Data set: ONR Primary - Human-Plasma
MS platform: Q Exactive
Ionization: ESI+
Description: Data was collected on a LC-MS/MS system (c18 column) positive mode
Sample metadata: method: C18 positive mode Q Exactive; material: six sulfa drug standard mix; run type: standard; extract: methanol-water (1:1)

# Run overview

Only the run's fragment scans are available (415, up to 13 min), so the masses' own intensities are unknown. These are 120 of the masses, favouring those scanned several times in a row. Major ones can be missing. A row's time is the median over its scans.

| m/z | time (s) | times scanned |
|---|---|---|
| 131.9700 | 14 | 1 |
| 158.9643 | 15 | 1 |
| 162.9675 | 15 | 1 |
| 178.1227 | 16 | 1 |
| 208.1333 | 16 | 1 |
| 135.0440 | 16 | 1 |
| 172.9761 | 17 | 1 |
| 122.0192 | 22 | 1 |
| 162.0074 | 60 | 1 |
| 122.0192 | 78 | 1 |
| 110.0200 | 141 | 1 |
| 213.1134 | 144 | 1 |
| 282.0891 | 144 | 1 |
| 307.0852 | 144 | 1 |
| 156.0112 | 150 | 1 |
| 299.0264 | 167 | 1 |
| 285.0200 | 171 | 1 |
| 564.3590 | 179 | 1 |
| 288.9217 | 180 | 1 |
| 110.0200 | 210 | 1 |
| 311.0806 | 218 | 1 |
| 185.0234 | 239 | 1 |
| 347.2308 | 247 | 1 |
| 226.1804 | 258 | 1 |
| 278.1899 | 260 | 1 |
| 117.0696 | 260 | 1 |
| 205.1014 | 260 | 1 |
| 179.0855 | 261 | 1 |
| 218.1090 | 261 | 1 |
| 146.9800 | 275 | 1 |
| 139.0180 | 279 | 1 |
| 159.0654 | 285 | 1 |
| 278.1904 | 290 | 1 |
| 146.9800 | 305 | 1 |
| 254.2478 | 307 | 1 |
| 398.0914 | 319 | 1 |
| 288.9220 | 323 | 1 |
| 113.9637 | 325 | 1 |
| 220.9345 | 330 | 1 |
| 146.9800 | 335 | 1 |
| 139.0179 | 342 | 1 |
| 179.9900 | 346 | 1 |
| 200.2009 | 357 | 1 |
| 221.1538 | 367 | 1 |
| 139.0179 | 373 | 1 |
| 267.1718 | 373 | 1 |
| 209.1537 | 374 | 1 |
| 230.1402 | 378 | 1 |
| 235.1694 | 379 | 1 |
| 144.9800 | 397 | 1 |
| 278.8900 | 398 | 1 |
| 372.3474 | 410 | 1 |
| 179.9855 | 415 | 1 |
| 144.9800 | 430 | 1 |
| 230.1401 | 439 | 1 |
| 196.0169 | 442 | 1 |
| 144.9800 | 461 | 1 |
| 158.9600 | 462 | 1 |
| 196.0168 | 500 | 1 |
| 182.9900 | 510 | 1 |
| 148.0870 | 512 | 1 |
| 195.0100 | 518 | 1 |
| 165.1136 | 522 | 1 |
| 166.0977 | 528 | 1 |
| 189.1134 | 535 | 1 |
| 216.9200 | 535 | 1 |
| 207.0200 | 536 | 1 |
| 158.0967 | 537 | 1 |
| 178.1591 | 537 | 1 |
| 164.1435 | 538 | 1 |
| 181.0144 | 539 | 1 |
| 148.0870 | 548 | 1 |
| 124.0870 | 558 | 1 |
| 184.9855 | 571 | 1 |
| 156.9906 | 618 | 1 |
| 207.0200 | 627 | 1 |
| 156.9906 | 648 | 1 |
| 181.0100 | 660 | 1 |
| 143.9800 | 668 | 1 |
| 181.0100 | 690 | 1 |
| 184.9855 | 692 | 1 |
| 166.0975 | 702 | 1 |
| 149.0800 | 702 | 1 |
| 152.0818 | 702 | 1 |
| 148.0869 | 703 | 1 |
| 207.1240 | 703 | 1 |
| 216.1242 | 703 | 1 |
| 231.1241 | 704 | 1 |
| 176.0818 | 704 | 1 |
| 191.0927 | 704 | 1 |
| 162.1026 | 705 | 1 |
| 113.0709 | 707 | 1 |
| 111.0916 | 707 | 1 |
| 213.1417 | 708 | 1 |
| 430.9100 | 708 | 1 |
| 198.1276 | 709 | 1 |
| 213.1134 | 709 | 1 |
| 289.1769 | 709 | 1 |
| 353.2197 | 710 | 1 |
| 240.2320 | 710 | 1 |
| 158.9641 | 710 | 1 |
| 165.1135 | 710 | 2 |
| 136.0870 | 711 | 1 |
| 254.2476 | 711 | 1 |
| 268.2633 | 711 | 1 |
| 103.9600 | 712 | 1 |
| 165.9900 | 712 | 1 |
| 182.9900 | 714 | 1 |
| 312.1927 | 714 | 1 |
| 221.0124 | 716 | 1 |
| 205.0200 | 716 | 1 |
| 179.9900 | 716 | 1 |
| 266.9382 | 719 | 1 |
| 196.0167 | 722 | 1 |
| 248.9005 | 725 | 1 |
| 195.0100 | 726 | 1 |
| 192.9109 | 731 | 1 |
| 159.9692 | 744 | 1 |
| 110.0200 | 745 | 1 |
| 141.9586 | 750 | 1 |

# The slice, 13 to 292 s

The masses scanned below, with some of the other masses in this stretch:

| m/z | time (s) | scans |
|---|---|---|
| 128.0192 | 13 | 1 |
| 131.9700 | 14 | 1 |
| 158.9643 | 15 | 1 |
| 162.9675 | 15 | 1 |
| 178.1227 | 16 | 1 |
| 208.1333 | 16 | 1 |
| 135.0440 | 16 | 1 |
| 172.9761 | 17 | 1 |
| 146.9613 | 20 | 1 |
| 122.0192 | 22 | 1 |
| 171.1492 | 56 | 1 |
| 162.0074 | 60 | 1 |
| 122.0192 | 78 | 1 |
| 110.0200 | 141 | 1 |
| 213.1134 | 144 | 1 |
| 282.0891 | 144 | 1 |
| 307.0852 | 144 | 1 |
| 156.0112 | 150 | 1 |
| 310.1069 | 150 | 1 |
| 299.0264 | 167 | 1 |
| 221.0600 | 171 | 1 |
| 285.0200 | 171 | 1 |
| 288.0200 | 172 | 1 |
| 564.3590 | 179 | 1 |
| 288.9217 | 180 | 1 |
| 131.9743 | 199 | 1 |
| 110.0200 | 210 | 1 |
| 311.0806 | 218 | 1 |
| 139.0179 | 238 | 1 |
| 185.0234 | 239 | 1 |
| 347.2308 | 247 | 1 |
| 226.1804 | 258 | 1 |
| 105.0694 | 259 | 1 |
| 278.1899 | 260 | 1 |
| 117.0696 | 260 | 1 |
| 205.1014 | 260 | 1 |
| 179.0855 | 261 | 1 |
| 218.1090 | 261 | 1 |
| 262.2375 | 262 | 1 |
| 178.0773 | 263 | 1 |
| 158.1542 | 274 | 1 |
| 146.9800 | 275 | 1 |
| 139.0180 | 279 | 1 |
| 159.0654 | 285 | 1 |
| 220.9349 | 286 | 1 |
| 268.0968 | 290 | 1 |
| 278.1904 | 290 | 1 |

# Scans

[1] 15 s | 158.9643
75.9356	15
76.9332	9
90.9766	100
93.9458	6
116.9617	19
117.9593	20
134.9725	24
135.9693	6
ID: Reads as salt cluster ion.

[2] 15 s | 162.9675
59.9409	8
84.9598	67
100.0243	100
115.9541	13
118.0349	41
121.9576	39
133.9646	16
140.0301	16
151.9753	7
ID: Reads as inorganic or metal-containing ion.

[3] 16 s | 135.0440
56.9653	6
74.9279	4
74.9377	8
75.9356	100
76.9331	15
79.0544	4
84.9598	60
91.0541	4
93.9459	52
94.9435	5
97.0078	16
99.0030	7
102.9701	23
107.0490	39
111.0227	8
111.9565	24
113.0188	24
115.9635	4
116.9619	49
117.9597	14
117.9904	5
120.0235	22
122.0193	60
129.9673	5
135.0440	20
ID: Ion formula C8H7O2+; adduct and structure open. A better scan would help confirm this. Much of the strong signal is not assigned to this ion.

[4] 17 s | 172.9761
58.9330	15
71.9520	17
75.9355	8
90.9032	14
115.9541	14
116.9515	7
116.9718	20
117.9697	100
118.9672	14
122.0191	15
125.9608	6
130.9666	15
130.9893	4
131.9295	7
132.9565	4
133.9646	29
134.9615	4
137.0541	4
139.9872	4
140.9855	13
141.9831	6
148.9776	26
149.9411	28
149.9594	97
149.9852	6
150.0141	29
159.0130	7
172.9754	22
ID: Reads as inorganic or metal-containing ion.

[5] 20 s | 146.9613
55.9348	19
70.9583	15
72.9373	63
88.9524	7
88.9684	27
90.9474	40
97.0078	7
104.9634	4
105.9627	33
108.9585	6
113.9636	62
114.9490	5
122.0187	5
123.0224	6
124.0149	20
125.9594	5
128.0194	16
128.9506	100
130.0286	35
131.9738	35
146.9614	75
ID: Reads as inorganic or metal-containing ion.

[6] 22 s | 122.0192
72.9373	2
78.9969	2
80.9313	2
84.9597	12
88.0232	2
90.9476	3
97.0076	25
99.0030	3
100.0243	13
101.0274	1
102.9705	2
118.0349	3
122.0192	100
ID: Reads as magnesium adduct ion (MgC3H7O2Na+). A better scan would help confirm this.

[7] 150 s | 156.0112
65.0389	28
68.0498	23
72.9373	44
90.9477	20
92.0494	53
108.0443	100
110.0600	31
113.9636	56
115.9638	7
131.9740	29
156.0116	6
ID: Ion C6H6NO2S+, likely [M+H]+ of C6H5NO2S; structure open.
Peak assignments:
- 156.0116 C6H6NO2S+ precursor
- 113.9636 C3NO2S+ (loss of C3H6)
- 108.0443 C6H6NO+ (loss of OS)
- 92.0494 C6H6N+ (loss of O2S)
- 68.0498 C4H6N+ (loss of C2O2S)
- 65.0389 C5H5+ (loss of CHNO2S)

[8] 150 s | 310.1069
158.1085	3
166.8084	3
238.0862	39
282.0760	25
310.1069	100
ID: Ion C18H16NO4+, likely [M+H]+ of C18H15NO4; structure open.
Peak assignments:
- 310.1069 C18H16NO4+ precursor
- 282.0760 C16H12NO4+ (loss of C2H4)
- 238.0862 C15H12NO2+ (loss of C3H4O2)
Structure candidates for C18H15NO4 [M+H]+, most likely first:
- ethyl 4-(1,3-dioxo-4H-isoquinolin-2-yl)benzoate, CCOC(=O)c1ccc(N2C(=O)Cc3ccccc3C2=O)cc1 (0.35)
- ethyl 2-(4-hydroxyphenyl)-4-oxoquinoline-1-carboxylate, CCOC(=O)n1c(-c2ccc(O)cc2)cc(=O)c2ccccc21 (0.08)
- CCn1c(-c2cccc(O)c2)cc(=O)c2cc(C(=O)O)ccc21 (0.05)
- none of these (0.52)

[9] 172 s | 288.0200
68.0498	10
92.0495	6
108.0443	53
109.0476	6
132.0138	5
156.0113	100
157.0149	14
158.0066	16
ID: Tentatively Cc1onc(NS(=O)(=O)c2ccc(N)cc2)c1Cl (C10H10ClN3O3S, [M+H]+).
Peak assignments:
- 156.0113 C6H6NO2S+
- 108.0443 C6H6NO+
- 92.0495 C6H6N+
- 68.0498 C4H6N+
Structure candidates for C10H10ClN3O3S [M+H]+, most likely first:
- Cc1onc(NS(=O)(=O)c2ccc(N)cc2)c1Cl (0.67)
- none of these (0.33)

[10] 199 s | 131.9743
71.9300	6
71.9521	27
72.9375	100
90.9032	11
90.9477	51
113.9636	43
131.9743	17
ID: Reads as inorganic or metal-containing ion.

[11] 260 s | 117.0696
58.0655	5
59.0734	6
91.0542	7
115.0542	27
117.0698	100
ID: Ion formula C9H9+; adduct and structure open.

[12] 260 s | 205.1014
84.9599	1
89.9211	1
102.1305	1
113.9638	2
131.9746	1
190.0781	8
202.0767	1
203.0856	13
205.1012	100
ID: Ion formula probably C16H13+.

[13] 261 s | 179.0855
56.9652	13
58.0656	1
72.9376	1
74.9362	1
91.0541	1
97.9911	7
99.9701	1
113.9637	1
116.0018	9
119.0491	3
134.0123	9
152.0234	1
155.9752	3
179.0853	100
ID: Ion formula probably C14H11+. May be an in-source fragment.

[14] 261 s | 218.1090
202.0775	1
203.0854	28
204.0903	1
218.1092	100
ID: Tentative formulas, best first: C12H13FN3+, score 0.41.

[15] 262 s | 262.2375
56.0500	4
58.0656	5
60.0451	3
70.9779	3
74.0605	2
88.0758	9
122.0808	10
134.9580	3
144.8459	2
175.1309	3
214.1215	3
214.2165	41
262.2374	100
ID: [M+H]+ of C14H31NO3; a weak lead is N,N-bis(2-hydroxyethyl)decan-1-amine oxide, CCCCCCCCCC[N+]([O-])(CCO)CCO or something close to it.
Peak assignments:
- 262.2374 C14H32NO3+ precursor
- 214.2165 C13H28NO+ (loss of CH4O2)
- 122.0808 C4H12NO3+
- 88.0758 C4H10NO+
- 74.0605 C3H8NO+
- 60.0451 C2H6NO+
- 58.0656 C3H8N+
- 56.0500 C3H6N+

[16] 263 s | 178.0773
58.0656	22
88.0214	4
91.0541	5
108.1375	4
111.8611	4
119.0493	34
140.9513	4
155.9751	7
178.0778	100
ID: Unknown.

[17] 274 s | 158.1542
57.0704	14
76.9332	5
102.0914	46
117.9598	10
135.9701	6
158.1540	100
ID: Ion C9H20NO+, likely [M+H]+ of C9H19NO; structure open. A better scan would help confirm this.
Peak assignments:
- 158.1540 C9H20NO+ precursor
- 102.0914 C5H12NO+ (loss of C4H8)
- 57.0704 C4H9+

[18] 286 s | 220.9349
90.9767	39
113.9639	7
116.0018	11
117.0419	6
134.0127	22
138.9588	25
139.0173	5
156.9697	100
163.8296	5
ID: Reads as inorganic or metal-containing ion.

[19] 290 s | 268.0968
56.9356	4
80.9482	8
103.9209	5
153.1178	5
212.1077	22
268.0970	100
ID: Ion formula C16H14NO3+; adduct and structure open.
Peak assignments:
- 268.0970 C16H14NO3+ precursor
- 212.1077 C14H14NO+ (loss of C2O2)

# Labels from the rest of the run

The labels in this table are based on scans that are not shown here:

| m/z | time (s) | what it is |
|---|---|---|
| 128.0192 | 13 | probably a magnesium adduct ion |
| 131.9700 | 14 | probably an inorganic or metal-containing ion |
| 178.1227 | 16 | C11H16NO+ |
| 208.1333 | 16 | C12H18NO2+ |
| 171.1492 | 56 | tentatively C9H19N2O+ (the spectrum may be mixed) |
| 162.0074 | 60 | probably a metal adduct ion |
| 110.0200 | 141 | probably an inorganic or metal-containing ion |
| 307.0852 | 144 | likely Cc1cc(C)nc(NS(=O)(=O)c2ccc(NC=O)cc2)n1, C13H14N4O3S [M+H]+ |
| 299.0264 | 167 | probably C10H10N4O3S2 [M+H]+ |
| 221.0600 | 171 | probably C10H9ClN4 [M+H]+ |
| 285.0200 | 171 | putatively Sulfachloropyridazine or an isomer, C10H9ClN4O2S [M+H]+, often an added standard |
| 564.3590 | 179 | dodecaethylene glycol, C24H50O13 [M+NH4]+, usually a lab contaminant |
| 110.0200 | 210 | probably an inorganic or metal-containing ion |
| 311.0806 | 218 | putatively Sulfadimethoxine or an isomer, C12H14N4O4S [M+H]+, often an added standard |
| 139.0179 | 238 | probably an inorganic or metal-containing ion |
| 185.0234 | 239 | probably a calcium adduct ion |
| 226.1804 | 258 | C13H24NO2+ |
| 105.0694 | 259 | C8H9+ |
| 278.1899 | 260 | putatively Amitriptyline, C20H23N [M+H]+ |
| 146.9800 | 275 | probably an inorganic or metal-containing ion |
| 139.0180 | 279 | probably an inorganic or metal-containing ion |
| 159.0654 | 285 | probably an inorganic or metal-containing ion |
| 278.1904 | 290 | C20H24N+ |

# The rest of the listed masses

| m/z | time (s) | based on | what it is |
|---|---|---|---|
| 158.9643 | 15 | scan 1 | probably a salt cluster ion |
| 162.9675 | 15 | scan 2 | probably an inorganic or metal-containing ion |
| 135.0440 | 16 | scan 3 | probably C8H7O2+ (the spectrum may be mixed) |
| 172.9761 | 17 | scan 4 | probably an inorganic or metal-containing ion |
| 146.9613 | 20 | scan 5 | probably an inorganic or metal-containing ion |
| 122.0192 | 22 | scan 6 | probably a magnesium adduct ion |
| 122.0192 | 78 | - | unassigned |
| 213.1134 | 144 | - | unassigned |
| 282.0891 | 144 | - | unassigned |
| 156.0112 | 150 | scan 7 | probably C6H5NO2S [M+H]+ |
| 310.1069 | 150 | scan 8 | probably C18H15NO4 [M+H]+ |
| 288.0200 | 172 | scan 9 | tentatively Cc1onc(NS(=O)(=O)c2ccc(N)cc2)c1Cl, C10H10ClN3O3S [M+H]+, often an added standard |
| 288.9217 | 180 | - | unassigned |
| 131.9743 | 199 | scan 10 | probably an inorganic or metal-containing ion |
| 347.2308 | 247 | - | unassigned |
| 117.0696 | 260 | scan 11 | probably C9H9+ |
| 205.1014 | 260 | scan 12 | tentatively C16H13+ |
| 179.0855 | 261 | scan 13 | tentatively C14H11+ |
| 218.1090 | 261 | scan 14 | unassigned |
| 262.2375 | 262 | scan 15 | tentatively N,N-bis(2-hydroxyethyl)decan-1-amine oxide or an isomer, C14H31NO3 [M+H]+, usually a lab contaminant |
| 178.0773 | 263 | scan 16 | unassigned |
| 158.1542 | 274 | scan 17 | probably C9H19NO [M+H]+ |
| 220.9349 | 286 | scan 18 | probably an inorganic or metal-containing ion |
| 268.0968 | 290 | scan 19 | C16H14NO3+ |